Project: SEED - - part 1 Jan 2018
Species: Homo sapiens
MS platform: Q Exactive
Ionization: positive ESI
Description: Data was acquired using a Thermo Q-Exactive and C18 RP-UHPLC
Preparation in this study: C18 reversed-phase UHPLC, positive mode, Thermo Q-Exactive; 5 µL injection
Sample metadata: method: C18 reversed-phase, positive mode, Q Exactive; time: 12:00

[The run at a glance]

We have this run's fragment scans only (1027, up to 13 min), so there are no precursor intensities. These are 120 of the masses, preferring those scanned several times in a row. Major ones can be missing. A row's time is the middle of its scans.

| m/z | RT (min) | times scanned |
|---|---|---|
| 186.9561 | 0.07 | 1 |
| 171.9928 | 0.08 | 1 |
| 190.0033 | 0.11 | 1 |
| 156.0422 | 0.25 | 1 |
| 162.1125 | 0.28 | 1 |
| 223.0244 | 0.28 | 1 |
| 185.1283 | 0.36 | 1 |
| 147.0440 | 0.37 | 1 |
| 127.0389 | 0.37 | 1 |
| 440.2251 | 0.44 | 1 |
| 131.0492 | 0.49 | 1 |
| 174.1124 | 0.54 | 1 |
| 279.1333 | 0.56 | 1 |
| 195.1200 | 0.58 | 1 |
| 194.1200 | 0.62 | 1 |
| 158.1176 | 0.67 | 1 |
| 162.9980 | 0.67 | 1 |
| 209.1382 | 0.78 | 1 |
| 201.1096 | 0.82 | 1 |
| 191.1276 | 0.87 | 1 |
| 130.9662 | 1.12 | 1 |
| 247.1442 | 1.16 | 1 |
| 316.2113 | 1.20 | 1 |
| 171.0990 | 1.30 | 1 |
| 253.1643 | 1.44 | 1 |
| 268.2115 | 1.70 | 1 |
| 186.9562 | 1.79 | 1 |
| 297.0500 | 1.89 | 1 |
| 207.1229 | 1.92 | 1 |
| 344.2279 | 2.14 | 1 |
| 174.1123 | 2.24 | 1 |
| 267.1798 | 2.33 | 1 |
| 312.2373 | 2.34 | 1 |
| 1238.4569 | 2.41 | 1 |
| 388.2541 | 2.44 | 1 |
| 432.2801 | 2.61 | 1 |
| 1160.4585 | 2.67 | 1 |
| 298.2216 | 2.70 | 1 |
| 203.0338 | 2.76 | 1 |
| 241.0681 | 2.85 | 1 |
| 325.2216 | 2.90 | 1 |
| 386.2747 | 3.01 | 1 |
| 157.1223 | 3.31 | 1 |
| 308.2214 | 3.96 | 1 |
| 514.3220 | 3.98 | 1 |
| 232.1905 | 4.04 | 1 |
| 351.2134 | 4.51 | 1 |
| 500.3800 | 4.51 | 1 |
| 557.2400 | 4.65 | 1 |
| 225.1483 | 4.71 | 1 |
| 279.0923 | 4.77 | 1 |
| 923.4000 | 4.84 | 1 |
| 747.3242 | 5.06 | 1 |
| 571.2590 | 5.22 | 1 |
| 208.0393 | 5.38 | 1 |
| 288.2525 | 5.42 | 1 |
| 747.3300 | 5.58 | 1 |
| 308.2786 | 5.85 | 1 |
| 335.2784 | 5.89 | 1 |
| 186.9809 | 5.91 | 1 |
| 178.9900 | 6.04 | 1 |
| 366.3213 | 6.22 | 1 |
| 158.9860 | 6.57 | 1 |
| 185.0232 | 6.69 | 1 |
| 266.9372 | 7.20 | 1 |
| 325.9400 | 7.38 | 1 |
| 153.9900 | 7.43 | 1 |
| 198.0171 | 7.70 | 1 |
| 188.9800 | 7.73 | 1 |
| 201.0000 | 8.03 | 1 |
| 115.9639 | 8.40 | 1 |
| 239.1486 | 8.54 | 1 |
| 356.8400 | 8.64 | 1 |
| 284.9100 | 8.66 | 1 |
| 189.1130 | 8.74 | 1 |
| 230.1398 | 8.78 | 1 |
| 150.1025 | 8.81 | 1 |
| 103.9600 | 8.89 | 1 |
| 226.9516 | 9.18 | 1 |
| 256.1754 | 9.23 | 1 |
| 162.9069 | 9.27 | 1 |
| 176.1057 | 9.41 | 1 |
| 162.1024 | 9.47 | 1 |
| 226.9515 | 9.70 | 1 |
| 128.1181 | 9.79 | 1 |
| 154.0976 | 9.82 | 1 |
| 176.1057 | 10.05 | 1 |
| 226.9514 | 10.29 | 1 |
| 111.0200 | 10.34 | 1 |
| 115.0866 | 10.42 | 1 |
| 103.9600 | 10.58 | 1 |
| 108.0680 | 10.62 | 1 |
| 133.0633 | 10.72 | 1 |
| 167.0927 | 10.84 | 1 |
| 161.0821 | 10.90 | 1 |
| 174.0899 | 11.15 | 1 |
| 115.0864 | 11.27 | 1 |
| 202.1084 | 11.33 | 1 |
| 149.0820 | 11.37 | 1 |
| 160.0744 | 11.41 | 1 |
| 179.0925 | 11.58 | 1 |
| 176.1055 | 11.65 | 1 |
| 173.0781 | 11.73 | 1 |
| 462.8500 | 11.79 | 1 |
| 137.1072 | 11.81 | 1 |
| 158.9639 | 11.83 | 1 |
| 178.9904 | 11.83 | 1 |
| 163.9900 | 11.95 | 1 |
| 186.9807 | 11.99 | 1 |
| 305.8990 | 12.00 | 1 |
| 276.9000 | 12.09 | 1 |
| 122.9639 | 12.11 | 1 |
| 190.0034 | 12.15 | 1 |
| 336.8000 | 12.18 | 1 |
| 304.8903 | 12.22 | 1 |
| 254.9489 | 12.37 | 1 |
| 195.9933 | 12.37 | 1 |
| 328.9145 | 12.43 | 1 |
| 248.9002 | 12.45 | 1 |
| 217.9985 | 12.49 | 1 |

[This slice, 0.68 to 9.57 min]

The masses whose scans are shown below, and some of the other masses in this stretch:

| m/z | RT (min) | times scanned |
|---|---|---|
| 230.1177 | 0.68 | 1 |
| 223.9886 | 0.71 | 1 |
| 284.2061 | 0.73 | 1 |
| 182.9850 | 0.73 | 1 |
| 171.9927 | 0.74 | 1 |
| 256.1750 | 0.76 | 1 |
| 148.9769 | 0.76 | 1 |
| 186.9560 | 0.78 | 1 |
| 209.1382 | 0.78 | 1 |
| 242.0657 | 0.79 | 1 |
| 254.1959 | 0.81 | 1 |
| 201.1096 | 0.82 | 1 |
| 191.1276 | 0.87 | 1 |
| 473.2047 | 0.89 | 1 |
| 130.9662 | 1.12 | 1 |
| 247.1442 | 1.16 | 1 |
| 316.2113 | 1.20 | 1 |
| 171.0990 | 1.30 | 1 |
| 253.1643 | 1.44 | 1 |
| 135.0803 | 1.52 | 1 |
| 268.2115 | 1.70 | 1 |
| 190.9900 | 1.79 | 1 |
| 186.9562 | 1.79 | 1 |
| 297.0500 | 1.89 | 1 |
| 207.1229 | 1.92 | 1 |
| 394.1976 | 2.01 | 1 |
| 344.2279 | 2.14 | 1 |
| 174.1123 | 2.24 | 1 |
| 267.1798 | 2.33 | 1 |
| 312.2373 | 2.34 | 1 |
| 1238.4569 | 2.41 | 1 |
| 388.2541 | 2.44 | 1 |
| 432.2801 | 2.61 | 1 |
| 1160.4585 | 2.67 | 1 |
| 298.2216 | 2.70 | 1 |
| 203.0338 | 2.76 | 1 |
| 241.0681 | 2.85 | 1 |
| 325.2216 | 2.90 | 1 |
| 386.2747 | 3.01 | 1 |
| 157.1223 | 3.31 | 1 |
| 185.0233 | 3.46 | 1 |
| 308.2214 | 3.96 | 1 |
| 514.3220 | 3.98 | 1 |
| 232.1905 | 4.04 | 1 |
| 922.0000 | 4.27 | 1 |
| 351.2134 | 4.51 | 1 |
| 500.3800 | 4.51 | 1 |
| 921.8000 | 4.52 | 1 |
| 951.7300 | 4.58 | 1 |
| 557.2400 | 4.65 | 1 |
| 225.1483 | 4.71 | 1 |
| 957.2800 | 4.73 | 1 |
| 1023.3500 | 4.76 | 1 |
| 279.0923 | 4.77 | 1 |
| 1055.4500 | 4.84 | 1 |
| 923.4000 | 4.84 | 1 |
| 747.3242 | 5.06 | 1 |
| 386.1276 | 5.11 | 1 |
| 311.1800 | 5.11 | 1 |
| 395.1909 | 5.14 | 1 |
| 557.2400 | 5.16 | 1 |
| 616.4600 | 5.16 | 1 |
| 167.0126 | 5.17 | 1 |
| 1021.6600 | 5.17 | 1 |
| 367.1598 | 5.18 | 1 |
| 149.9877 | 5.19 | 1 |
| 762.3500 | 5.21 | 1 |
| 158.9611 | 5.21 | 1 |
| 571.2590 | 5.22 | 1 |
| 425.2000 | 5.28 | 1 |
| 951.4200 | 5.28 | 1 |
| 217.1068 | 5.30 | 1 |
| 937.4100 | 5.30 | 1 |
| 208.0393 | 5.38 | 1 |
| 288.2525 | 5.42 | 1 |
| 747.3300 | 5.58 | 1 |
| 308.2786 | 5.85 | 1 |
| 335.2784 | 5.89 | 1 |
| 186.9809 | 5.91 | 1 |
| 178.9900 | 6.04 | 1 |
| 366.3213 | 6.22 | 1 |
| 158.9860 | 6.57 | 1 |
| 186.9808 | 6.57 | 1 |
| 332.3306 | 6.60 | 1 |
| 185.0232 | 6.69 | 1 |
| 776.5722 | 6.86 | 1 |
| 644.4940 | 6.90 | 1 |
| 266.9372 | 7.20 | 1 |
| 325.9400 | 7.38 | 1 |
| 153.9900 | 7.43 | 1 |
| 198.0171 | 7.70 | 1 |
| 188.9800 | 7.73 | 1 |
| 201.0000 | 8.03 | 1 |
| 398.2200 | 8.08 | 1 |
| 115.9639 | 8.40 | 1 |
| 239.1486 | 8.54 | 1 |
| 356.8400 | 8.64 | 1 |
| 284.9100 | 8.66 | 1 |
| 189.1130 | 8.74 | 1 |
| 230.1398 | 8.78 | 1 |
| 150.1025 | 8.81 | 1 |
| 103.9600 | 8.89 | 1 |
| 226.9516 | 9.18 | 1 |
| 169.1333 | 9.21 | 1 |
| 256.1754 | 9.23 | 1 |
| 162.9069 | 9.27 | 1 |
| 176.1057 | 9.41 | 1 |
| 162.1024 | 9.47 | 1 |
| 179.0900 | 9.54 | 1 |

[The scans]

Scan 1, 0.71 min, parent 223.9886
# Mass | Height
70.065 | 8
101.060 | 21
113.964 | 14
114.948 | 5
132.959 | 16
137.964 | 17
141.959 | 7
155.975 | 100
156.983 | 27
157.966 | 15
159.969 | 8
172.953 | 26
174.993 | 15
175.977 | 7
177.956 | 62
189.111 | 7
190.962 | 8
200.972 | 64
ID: Reads as inorganic or metal-containing ion.

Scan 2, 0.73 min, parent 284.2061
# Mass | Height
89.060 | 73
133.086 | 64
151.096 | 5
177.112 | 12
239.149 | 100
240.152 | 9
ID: Tentatively 3,6,9,12,15-Pentaoxaheptadecan-1-ol, CCOCCOCCOCCOCCOCCO (C12H26O6, [M+NH4]+). Likely class: Organooxygen compounds.
Peak formulas, by exact mass:
  89.060 C4H9O2+
  133.086 C6H13O3+
  151.096 C6H15O4+ (loss of C6H15NO2)
  239.149 C10H23O6+ (loss of C2H7N)
Candidates for C12H26O6 [M+NH4]+, with the chance of each:
  55% 3,6,9,12,15-Pentaoxaheptadecan-1-ol, CCOCCOCCOCCOCCOCCO
  45% none of these

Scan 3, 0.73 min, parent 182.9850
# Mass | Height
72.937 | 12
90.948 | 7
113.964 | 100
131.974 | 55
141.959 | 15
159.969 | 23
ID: Reads as inorganic or metal-containing ion.

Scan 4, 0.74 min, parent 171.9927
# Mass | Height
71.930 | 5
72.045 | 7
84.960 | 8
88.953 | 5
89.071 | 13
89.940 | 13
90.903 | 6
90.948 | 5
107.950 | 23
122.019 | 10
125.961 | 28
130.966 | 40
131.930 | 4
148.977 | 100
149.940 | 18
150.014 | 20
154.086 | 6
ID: Reads as inorganic or metal-containing ion.

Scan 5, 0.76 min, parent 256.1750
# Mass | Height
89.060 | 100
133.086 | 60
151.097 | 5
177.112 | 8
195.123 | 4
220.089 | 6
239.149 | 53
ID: [M+NH4]+ of C10H22O6; probably pentaethylene glycol, OCCOCCOCCOCCOCCO or a near isomer.
Peak formulas, by exact mass:
  89.060 C4H9O2+
  133.086 C6H13O3+
  151.097 C6H15O4+ (loss of C4H11NO2)
  177.112 C8H17O4+
  195.123 C8H19O5+ (loss of C2H7NO)
  239.149 C10H23O6+ (loss of NH3)
Candidates for C10H22O6 [M+NH4]+, with the chance of each:
  45% pentaethylene glycol, OCCOCCOCCOCCOCCO
  55% none of these

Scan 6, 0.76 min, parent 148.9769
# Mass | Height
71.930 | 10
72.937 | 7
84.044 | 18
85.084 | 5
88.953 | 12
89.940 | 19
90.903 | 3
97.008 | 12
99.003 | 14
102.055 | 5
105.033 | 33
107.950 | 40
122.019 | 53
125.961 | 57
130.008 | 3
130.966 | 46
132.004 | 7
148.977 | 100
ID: Reads as iron adduct ion (FeC2H7NO3+).

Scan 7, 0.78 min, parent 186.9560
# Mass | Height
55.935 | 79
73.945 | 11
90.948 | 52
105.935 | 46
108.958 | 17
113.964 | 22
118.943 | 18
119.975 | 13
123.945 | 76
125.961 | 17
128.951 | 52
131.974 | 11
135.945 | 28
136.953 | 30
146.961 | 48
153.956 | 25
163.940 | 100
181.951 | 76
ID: Reads as inorganic or metal-containing ion.

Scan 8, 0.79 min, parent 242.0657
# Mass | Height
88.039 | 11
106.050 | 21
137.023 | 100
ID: Tentatively N-(2,3-Dihydroxybenzoyl)-serine, O=C(NC(CO)C(=O)O)c1cccc(O)c1O (C10H11NO6, [M+H]+).
Peak formulas, by exact mass:
  88.039 C3H6NO2+ (loss of C7H6O4)
  106.050 C3H8NO3+ (loss of C7H4O3)
  137.023 C7H5O3+ (loss of C3H7NO3)
Candidates for C10H11NO6 [M+H]+, with the chance of each:
  52% N-(2,3-Dihydroxybenzoyl)-serine, O=C(NC(CO)C(=O)O)c1cccc(O)c1O
  14% 2-[(2,4-dihydroxybenzoyl)amino]-3-hydroxypropanoic acid, O=C(NC(CO)C(=O)O)c1ccc(O)cc1O
  7% 2-[(2,6-dihydroxybenzoyl)amino]-3-hydroxypropanoic acid, O=C(NC(CO)C(=O)O)c1c(O)cccc1O
  27% none of these

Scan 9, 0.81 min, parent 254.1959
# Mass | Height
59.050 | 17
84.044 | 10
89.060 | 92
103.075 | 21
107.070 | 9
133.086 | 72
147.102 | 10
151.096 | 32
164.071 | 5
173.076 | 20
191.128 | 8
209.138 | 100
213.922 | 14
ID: Likely formula C11H24O5 ([M+NH4]+, ion C11H28NO5+). Likely class: Organooxygen compounds.
Peak formulas, by exact mass:
  59.050 C3H7O+
  89.060 C4H9O2+
  103.075 C5H11O2+
  107.070 C4H11O3+ (loss of C7H17NO2)
  133.086 C6H13O3+
  151.096 C6H15O4+ (loss of C5H13NO)
  191.128 C9H19O4+
  209.138 C9H21O5+ (loss of C2H7N)
Candidates for C11H24O5 [M+NH4]+, with the chance of each:
  15% 2-[2-[2-(1-ethoxypropan-2-yloxy)ethoxy]ethoxy]ethanol, CCOCC(C)OCCOCCOCCO
  7% CCOC(C)COCCOCCOCCO (in silico)
  78% none of these

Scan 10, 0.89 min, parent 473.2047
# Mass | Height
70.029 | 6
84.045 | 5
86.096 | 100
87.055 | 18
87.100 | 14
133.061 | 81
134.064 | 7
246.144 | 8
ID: Small ions: 87.055 C3H7N2O+, 86.096 C5H12N+, 84.045 C4H6NO+, 70.029 C3H4NO+. Commonly read as 86.096 (leucine or isoleucine immonium), though other structures fit. Formula: undetermined. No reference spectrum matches.

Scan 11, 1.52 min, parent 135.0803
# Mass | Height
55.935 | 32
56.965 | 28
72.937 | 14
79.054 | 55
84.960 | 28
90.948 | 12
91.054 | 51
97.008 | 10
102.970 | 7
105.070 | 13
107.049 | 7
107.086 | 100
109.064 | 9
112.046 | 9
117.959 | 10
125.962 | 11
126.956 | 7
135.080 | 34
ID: Likely formula C9H10O ([M+H]+, ion C9H11O+).
Peak formulas, by exact mass:
  79.054 C6H7+ (loss of C3H4O)
  91.054 C7H7+ (loss of C2H4O)
  105.070 C8H9+ (loss of CH2O)
  107.049 C7H7O+ (loss of C2H4)
  107.086 C8H11+ (loss of CO)
  109.064 C7H9O+ (loss of C2H2)
  135.080 C9H11O+ (precursor)
Candidates for C9H10O [M+H]+, with the chance of each:
  28% 2-Phenylpropanal, CC(C=O)c1ccccc1
  9% Cinnamic alcohol, OCC=Cc1ccccc1
  8% 2,4-Dimethylbenzaldehyde, Cc1ccc(C=O)c(C)c1
  55% none of these

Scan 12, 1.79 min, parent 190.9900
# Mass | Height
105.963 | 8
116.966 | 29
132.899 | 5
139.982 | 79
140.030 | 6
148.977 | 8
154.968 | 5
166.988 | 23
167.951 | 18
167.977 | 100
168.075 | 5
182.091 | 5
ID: Reads as inorganic or metal-containing ion.

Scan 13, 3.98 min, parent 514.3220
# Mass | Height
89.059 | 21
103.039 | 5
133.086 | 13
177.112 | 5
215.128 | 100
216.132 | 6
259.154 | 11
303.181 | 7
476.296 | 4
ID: Likely formula C23H44O11 ([M+NH4]+, ion C23H48NO11+).
Peak formulas, by exact mass:
  89.059 C4H9O2+
  103.039 C4H7O3+
  133.086 C6H13O3+
  177.112 C8H17O4+
  215.128 C11H19O4+
  259.154 C13H23O5+
Candidates for C23H44O11 [M+NH4]+, with the chance of each:
  15% O=C(O)CCCCCCCC(=O)OCCOCCOCCOCCOCCOCCOCCO (in silico)
  7% O=C(CCCCCCCC(=O)OCCOCCOCCOCCO)OCCOCCOCCO (in silico)
  78% none of these

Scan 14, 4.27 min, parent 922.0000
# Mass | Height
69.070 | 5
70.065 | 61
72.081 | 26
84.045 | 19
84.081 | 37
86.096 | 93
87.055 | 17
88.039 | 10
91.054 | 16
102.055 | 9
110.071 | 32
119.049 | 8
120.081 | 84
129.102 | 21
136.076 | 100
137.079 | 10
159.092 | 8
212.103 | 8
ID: Small ions: 159.092 C10H11N2+, 136.076 C8H10NO+, 120.081 C8H10N+, 110.071 C5H8N3+, 102.055 C4H8NO2+, 91.054 C7H7+, 88.039 C3H6NO2+, 87.055 C3H7N2O+, 86.096 C5H12N+, 84.081 C5H10N+, 84.045 C4H6NO+, 72.081 C4H10N+, 70.065 C4H8N+. Commonly read as 136.076 (tyrosine immonium), 120.081 (phenylalanine immonium), 110.071 (histidine immonium), though other structures fit. Formula: undetermined. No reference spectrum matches.

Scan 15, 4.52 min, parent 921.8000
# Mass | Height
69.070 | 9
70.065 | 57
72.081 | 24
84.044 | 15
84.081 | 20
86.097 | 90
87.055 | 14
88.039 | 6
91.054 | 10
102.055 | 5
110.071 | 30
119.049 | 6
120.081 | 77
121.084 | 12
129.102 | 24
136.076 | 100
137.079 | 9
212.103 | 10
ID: Small ions: 136.076 C8H10NO+, 129.102 C6H13N2O+, 120.081 C8H10N+, 110.071 C5H8N3+, 102.055 C4H8NO2+, 91.054 C7H7+, 88.039 C3H6NO2+, 87.055 C3H7N2O+, 86.097 C5H12N+, 84.081 C5H10N+, 84.044 C4H6NO+, 72.081 C4H10N+, 70.065 C4H8N+, 69.070 C5H9+. Commonly read as 136.076 (tyrosine immonium), 120.081 (phenylalanine immonium), 110.071 (histidine immonium), though other structures fit. Formula: undetermined. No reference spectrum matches.

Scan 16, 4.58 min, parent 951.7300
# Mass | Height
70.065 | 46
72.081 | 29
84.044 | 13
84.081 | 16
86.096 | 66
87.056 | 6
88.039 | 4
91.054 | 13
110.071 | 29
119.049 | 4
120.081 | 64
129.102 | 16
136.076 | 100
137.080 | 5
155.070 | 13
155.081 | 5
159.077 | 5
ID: Small ions: 155.081 C7H11N2O2+, 136.076 C8H10NO+, 129.102 C6H13N2O+, 120.081 C8H10N+, 110.071 C5H8N3+, 91.054 C7H7+, 87.056 C3H7N2O+, 86.096 C5H12N+, 84.081 C5H10N+, 84.044 C4H6NO+, 72.081 C4H10N+, 70.065 C4H8N+. Commonly read as 136.076 (tyrosine immonium), 120.081 (phenylalanine immonium), 110.071 (histidine immonium), though other structures fit. Formula: undetermined. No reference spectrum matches.

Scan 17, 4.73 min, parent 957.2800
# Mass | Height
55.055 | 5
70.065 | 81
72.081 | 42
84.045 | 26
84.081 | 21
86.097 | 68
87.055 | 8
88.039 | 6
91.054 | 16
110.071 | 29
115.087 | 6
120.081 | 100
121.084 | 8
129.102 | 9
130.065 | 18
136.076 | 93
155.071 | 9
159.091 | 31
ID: Small ions: 159.091 C10H11N2+, 155.071 C8H11O3+, 136.076 C8H10NO+, 130.065 C9H8N+, 129.102 C6H13N2O+, 120.081 C8H10N+, 115.087 C5H11N2O+, 110.071 C5H8N3+, 91.054 C7H7+, 88.039 C3H6NO2+, 87.055 C3H7N2O+, 86.097 C5H12N+, 84.081 C5H10N+, 84.045 C4H6NO+, 72.081 C4H10N+, 70.065 C4H8N+, 55.055 C4H7+. Commonly read as 159.091 (tryptophan immonium), 136.076 (tyrosine immonium), 130.065 (indole methylene), though other structures fit. Formula: undetermined. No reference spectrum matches.

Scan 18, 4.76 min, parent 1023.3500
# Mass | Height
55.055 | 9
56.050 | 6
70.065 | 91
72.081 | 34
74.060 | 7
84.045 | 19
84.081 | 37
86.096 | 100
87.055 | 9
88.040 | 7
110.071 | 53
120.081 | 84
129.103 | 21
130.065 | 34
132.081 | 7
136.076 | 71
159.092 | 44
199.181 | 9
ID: Small ions: 159.092 C10H11N2+, 136.076 C8H10NO+, 132.081 C9H10N+, 130.065 C9H8N+, 129.103 C6H13N2O+, 120.081 C8H10N+, 110.071 C5H8N3+, 88.040 C3H6NO2+, 87.055 C3H7N2O+, 86.096 C5H12N+, 84.081 C5H10N+, 84.045 C4H6NO+, 74.060 C3H8NO+, 72.081 C4H10N+, 70.065 C4H8N+, 56.050 C3H6N+, 55.055 C4H7+. Commonly read as 159.092 (tryptophan immonium), 136.076 (tyrosine immonium), 130.065 (indole methylene), though other structures fit. Formula: undetermined. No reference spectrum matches.

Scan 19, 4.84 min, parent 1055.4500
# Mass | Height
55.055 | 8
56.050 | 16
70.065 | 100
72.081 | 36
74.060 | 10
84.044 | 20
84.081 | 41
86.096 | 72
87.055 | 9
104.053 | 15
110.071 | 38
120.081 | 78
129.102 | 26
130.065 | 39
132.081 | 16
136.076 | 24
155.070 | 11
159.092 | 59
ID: Small ions: 159.092 C10H11N2+, 136.076 C8H10NO+, 132.081 C9H10N+, 130.065 C9H8N+, 129.102 C6H13N2O+, 120.081 C8H10N+, 110.071 C5H8N3+, 87.055 C3H7N2O+, 86.096 C5H12N+, 84.081 C5H10N+, 84.044 C4H6NO+, 74.060 C3H8NO+, 72.081 C4H10N+, 70.065 C4H8N+, 56.050 C3H6N+, 55.055 C4H7+. Commonly read as 159.092 (tryptophan immonium), 136.076 (tyrosine immonium), 130.065 (indole methylene), though other structures fit. Formula: undetermined. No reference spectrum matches.

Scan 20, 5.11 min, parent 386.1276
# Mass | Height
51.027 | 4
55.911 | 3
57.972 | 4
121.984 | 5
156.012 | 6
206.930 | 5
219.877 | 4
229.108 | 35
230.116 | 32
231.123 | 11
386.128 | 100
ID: Likely formula C18H19N5O3S ([M+H]+, ion C18H20N5O3S+).
Peak formulas, by exact mass:
  156.012 C6H6NO2S+
  229.108 C12H13N4O+ (loss of C6H7NO2S)
  230.116 C12H14N4O+•
  231.123 C12H15N4O+ (loss of C6H5NO2S)
  386.128 C18H20N5O3S+ (precursor)
Candidates for C18H19N5O3S [M+H]+, with the chance of each:
  26% Nc1ccc(S(=O)(=O)Nc2nc3ccccc3nc2N2CCOCC2)cc1
  74% none of these

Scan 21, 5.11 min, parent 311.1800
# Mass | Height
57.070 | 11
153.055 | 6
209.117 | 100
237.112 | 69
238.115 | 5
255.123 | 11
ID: Small ions: 57.070 C4H9+. Formula: undetermined. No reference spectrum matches.

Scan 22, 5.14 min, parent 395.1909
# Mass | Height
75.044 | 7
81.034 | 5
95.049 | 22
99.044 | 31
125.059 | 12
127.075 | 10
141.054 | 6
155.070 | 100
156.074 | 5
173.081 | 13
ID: Likely formula C17H30O10 ([M+H]+, ion C17H31O10+).
Peak formulas, by exact mass:
  75.044 C3H7O2+
  81.034 C5H5O+
  95.049 C6H7O+
  99.044 C5H7O2+
  125.059 C7H9O2+
  127.075 C7H11O2+
  141.054 C7H9O3+
  155.070 C8H11O3+
  173.081 C8H13O4+
Candidates for C17H30O10 [M+H]+, with the chance of each:
  10% COCC1OC(OC2C3COC(O3)C(OC)C2OC)C(OC)C(OC)C1O (in silico)
  3% COCC1OC(OC2C3COC(O3)C(O)C2OC)C(OC)C(OC)C1OC (in silico)
  3% COCC1OC(OC2C=C(OC)C(O)OC2CO)C(OC)C(OC)C1OC
  3% COCC1OC(OC2C3COC(O3)C(OC)C2OC)C(O)C(OC)C1OC (in silico)
  81% none of these

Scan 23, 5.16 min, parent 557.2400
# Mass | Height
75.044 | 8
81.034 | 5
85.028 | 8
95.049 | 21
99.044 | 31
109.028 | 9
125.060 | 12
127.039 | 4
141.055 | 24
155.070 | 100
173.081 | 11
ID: Small ions: 155.070 C8H11O3+, 141.055 C7H9O3+, 125.060 C7H9O2+, 109.028 C6H5O2+, 99.044 C5H7O2+, 95.049 C6H7O+, 85.028 C4H5O2+, 75.044 C3H7O2+. Ranked ion formulas (unconfirmed): C30H37O10+, score 0.18. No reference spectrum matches.

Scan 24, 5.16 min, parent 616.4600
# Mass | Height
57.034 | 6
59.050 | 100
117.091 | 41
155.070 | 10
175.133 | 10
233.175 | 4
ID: Likely PPG (10), CC(O)COC(C)COC(C)COC(C)COC(C)COC(C)COC(C)COC(C)COC(C)COC(C)CO (C30H62O11, [M+NH4]+). Likely class: Organooxygen compounds.
Peak formulas, by exact mass:
  57.034 C3H5O+
  59.050 C3H7O+
  117.091 C6H13O2+
  155.070 C8H11O3+
  175.133 C9H19O3+
  233.175 C12H25O4+
Candidates for C30H62O11 [M+NH4]+, with the chance of each:
  80% PPG (10), CC(O)COC(C)COC(C)COC(C)COC(C)COC(C)COC(C)COC(C)COC(C)COC(C)CO
  6% CC(O)COC(C)COC(C)COC(C)COC(C)COCC(C)OCC(C)OCC(C)OCC(C)OCC(C)O
  14% none of these

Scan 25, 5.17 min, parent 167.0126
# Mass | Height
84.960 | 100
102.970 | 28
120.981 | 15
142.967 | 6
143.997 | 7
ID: Reads as inorganic or metal-containing ion.

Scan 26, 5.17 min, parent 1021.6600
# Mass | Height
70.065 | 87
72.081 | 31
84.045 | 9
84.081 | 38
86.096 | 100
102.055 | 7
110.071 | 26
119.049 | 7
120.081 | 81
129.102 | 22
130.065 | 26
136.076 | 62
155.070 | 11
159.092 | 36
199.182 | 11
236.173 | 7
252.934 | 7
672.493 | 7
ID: Small ions: 159.092 C10H11N2+, 136.076 C8H10NO+, 130.065 C9H8N+, 129.102 C6H13N2O+, 120.081 C8H10N+, 110.071 C5H8N3+, 102.055 C4H8NO2+, 86.096 C5H12N+, 84.081 C5H10N+, 84.045 C4H6NO+, 72.081 C4H10N+, 70.065 C4H8N+. Commonly read as 159.092 (tryptophan immonium), 136.076 (tyrosine immonium), 130.065 (indole methylene), though other structures fit. Formula: undetermined. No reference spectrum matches.

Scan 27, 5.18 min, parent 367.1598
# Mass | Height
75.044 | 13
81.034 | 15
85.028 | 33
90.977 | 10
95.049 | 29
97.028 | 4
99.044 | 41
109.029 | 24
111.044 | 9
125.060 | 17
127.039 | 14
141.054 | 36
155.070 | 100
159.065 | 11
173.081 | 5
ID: Tentative composition C15H27O10+.
Peak formulas, by exact mass:
  75.044 C3H7O2+
  81.034 C5H5O+
  85.028 C4H5O2+
  95.049 C6H7O+
  97.028 C5H5O2+
  99.044 C5H7O2+
  109.029 C6H5O2+
  111.044 C6H7O2+
  125.060 C7H9O2+
  127.039 C6H7O3+
  141.054 C7H9O3+
  155.070 C8H11O3+
  159.065 C7H11O4+
  173.081 C8H13O4+ (loss of C7H14O6)

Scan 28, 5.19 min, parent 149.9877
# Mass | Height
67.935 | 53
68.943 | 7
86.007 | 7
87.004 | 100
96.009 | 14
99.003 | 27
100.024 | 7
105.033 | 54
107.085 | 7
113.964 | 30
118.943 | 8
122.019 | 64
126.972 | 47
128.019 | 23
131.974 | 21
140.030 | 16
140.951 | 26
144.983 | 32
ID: Formula: undetermined. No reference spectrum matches.

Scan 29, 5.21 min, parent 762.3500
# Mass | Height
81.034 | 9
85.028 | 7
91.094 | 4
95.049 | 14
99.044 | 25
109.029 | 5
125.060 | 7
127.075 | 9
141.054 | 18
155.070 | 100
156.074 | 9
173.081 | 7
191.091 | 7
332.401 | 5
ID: Small ions: 155.070 C8H11O3+, 141.054 C7H9O3+, 125.060 C7H9O2+, 109.029 C6H5O2+, 99.044 C5H7O2+, 95.049 C6H7O+, 85.028 C4H5O2+, 81.034 C5H5O+. Formula: undetermined. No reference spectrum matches.

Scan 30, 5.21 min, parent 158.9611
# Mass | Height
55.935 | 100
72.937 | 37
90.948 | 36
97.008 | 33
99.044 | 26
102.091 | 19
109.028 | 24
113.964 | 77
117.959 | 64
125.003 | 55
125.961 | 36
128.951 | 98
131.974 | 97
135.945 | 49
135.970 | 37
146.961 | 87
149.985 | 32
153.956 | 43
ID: Reads as inorganic or metal-containing ion.

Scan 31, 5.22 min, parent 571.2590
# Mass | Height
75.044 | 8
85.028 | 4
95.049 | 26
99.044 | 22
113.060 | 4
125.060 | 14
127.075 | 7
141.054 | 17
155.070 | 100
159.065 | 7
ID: Tentative composition C24H43O15+.
Peak formulas, by exact mass:
  75.044 C3H7O2+
  85.028 C4H5O2+
  95.049 C6H7O+
  99.044 C5H7O2+
  113.060 C6H9O2+
  125.060 C7H9O2+
  127.075 C7H11O2+
  141.054 C7H9O3+
  155.070 C8H11O3+
  159.065 C7H11O4+

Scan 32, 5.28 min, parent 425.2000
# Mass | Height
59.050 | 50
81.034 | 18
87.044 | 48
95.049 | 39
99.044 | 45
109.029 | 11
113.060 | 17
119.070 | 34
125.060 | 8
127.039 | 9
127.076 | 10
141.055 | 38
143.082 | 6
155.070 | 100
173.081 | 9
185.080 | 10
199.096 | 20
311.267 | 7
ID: Tentative composition C18H33O11+.
Peak formulas, by exact mass:
  59.050 C3H7O+
  81.034 C5H5O+
  87.044 C4H7O2+
  95.049 C6H7O+
  99.044 C5H7O2+
  109.029 C6H5O2+
  113.060 C6H9O2+
  119.070 C5H11O3+
  125.060 C7H9O2+
  127.039 C6H7O3+
  127.076 C7H11O2+
  141.055 C7H9O3+
  155.070 C8H11O3+
  173.081 C8H13O4+
  185.080 C9H13O4+
  199.096 C10H15O4+

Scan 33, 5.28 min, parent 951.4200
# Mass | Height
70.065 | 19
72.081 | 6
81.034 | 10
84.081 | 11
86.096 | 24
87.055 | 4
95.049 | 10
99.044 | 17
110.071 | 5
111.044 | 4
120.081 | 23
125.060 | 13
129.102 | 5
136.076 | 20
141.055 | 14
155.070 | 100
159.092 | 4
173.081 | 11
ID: Small ions: 173.081 C8H13O4+, 155.070 C8H11O3+, 141.055 C7H9O3+, 136.076 C8H10NO+, 125.060 C7H9O2+, 120.081 C8H10N+, 110.071 C5H8N3+, 99.044 C5H7O2+, 95.049 C6H7O+, 86.096 C5H12N+, 84.081 C5H10N+, 81.034 C5H5O+, 72.081 C4H10N+, 70.065 C4H8N+. Commonly read as 136.076 (tyrosine immonium), 120.081 (phenylalanine immonium), 86.096 (leucine or isoleucine immonium), though other structures fit. Formula: undetermined. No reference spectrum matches.

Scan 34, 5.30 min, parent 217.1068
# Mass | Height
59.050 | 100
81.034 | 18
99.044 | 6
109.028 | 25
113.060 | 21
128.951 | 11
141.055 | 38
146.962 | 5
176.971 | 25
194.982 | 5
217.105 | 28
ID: Tentative composition C10H17O5+.
Peak formulas, by exact mass:
  59.050 C3H7O+ (loss of C7H10O4)
  81.034 C5H5O+ (loss of C5H12O4)
  99.044 C5H7O2+ (loss of C5H10O3)
  109.028 C6H5O2+
  113.060 C6H9O2+ (loss of C4H8O3)
  141.055 C7H9O3+ (loss of C3H8O2)
  217.105 C10H17O5+ (precursor)
Candidates for C10H16O5 [M+H]+, with the chance of each:
  25% COC1OC2(CC2O)C2OC(C)(C)OC12
  6% COC1C(C2CO2)OC2OC(C)(C)OC21
  69% none of these

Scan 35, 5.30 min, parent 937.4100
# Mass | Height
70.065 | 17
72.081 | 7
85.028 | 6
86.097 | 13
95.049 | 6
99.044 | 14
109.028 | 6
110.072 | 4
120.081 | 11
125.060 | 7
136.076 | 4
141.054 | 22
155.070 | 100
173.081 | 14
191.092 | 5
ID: Small ions: 155.070 C8H11O3+, 125.060 C7H9O2+, 120.081 C8H10N+, 109.028 C6H5O2+, 99.044 C5H7O2+, 95.049 C6H7O+, 86.097 C5H12N+, 85.028 C4H5O2+, 72.081 C4H10N+, 70.065 C4H8N+. Commonly read as 70.065 (proline immonium), though other structures fit. Formula: undetermined. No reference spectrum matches.

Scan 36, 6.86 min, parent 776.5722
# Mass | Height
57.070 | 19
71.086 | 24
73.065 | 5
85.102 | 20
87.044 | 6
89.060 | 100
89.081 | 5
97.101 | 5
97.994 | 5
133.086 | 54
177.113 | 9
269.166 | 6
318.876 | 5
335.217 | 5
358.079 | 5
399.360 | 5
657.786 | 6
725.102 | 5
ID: Likely formula C38H78O14 ([M+NH4]+, ion C38H82NO14+). Likely class: Organooxygen compounds.
Peak formulas, by exact mass:
  57.070 C4H9+
  71.086 C5H11+
  73.065 C4H9O+
  85.102 C6H13+
  87.044 C4H7O2+
  89.060 C4H9O2+
  97.101 C7H13+
  133.086 C6H13O3+
  177.113 C8H17O4+
Candidates for C38H78O14 [M+NH4]+, with the chance of each:
  47% CCCCCCCCCCCCOCCOCCOCCOCCOCCOCCOCCOCCOCCOCCOCCOCCOCCO
  53% none of these

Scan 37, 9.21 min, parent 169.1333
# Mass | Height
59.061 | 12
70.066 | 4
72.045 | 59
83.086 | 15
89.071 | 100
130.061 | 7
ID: Likely formula C9H16N2O ([M+H]+, ion C9H17N2O+).
Peak formulas, by exact mass:
  59.061 C2H7N2+ (loss of C7H10O)
  70.066 C4H8N+ (loss of C5H9NO)
  72.045 C3H6NO+ (loss of C6H11N)
  83.086 C6H11+ (loss of C3H6N2O)
  89.071 C3H9N2O+ (loss of C6H8)

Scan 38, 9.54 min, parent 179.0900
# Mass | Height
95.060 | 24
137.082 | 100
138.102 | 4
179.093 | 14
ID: Small ions: 137.082 C6H9N4+, 95.060 C5H7N2+. Formula: undetermined. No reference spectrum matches.

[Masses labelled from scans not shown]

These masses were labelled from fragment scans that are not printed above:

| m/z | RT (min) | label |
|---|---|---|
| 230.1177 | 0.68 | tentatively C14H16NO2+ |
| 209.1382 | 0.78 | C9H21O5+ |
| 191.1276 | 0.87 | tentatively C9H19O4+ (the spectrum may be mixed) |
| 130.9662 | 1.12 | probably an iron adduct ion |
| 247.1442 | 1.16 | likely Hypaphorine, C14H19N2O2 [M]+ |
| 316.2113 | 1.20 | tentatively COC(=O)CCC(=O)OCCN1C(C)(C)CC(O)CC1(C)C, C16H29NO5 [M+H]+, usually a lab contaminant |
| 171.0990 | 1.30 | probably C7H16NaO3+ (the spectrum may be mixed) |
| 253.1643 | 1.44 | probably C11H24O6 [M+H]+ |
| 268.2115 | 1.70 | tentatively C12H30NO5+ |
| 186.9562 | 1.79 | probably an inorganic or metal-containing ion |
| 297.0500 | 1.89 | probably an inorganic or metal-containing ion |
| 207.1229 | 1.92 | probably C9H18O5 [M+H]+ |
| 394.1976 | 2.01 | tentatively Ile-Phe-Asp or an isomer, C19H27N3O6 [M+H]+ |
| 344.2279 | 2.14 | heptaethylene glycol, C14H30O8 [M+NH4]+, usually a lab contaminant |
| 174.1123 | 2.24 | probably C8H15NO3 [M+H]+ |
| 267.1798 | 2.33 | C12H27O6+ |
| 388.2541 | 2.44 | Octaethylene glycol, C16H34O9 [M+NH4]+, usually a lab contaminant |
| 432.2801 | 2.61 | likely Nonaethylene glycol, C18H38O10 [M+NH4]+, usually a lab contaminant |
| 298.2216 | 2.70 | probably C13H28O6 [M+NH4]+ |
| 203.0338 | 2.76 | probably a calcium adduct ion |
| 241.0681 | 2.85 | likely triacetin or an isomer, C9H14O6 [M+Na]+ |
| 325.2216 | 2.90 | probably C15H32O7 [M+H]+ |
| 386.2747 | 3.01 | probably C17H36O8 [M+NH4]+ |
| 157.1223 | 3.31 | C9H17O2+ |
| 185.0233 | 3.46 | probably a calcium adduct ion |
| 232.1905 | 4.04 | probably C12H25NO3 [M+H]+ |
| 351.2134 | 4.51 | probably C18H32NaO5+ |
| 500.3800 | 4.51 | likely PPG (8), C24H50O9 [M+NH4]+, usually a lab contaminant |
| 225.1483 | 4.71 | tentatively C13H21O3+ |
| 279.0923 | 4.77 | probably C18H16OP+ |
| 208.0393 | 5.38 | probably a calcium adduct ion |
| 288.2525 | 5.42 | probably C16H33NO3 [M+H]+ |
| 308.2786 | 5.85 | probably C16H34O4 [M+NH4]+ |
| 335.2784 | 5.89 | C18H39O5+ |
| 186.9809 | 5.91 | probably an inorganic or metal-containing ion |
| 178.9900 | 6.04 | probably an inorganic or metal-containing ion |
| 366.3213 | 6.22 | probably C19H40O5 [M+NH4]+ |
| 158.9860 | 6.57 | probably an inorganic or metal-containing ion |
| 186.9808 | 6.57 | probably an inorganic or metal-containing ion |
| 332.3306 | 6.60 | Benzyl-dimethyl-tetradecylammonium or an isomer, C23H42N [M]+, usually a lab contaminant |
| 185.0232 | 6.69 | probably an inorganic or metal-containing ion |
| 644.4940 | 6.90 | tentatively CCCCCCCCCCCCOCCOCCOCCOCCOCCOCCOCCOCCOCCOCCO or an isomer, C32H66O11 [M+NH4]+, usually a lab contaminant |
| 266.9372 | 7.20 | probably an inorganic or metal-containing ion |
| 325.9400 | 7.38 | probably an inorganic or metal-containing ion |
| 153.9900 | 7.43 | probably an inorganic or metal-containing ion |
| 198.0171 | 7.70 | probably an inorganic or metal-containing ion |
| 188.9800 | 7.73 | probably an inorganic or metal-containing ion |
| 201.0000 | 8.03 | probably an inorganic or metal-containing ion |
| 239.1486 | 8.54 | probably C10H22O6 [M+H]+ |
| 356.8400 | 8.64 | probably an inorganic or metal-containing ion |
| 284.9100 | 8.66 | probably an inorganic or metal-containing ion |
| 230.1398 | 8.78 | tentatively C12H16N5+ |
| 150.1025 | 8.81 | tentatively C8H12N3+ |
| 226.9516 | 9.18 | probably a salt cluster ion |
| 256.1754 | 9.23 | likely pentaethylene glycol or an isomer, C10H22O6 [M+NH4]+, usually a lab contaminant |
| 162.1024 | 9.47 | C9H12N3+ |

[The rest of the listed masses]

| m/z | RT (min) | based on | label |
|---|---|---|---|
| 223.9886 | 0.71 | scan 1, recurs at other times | probably an inorganic or metal-containing ion (perhaps background, or a peak's tail) |
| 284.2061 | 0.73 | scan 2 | tentatively 3,6,9,12,15-Pentaoxaheptadecan-1-ol, C12H26O6 [M+NH4]+, usually a lab contaminant |
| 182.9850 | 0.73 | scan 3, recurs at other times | probably an inorganic or metal-containing ion (perhaps background, or a peak's tail) |
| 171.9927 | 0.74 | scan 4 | probably an inorganic or metal-containing ion |
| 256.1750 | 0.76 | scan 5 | likely pentaethylene glycol or an isomer, C10H22O6 [M+NH4]+, usually a lab contaminant |
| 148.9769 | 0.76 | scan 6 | probably an iron adduct ion |
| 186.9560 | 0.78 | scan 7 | probably an inorganic or metal-containing ion |
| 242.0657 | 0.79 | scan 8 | tentatively N-(2,3-Dihydroxybenzoyl)-serine, C10H11NO6 [M+H]+ |
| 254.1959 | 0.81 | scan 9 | probably C11H24O5 [M+NH4]+ |
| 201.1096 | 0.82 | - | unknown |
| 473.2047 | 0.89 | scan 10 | unknown |
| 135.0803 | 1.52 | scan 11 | probably C9H10O [M+H]+ |
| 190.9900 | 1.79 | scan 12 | probably an inorganic or metal-containing ion |
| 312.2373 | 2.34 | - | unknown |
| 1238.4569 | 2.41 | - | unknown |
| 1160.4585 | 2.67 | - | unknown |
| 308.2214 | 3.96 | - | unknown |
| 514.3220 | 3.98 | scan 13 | probably C23H44O11 [M+NH4]+ |
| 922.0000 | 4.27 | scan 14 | unknown |
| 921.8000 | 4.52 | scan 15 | unknown |
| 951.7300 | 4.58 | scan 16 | unknown |
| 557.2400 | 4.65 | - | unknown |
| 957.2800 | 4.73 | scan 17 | unknown |
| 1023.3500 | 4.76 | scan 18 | unknown |
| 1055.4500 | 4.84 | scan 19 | unknown |
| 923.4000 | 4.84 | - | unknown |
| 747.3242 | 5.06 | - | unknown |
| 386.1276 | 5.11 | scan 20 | probably C18H19N5O3S [M+H]+ |
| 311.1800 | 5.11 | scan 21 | unknown |
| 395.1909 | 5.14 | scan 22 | probably C17H30O10 [M+H]+ |
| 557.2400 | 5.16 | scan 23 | unknown |
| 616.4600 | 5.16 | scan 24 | likely PPG (10), C30H62O11 [M+NH4]+, usually a lab contaminant |
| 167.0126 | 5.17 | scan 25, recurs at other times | probably an inorganic or metal-containing ion (perhaps background, or a peak's tail) |
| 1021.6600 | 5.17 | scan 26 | unknown |
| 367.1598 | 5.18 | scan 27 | tentatively C15H27O10+ |
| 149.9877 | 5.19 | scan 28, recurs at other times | unknown (perhaps background, or a peak's tail) |
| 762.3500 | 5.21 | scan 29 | unknown |
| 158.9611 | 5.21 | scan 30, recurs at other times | probably an inorganic or metal-containing ion (perhaps background, or a peak's tail) |
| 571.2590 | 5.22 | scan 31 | tentatively C24H43O15+ |
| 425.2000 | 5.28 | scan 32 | tentatively C18H33O11+ |
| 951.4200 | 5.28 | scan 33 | unknown |
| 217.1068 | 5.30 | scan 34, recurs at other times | tentatively C10H17O5+ (perhaps background, or a peak's tail) |
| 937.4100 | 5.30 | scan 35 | unknown |
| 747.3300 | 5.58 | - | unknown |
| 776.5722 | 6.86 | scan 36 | probably C38H78O14 [M+NH4]+, in a PEG-type series, so probably a contaminant |
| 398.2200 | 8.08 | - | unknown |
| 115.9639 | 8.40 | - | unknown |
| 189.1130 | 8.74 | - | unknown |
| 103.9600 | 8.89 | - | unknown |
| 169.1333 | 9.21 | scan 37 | probably C9H16N2O [M+H]+ |
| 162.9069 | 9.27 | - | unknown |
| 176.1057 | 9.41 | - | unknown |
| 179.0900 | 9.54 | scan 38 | unknown |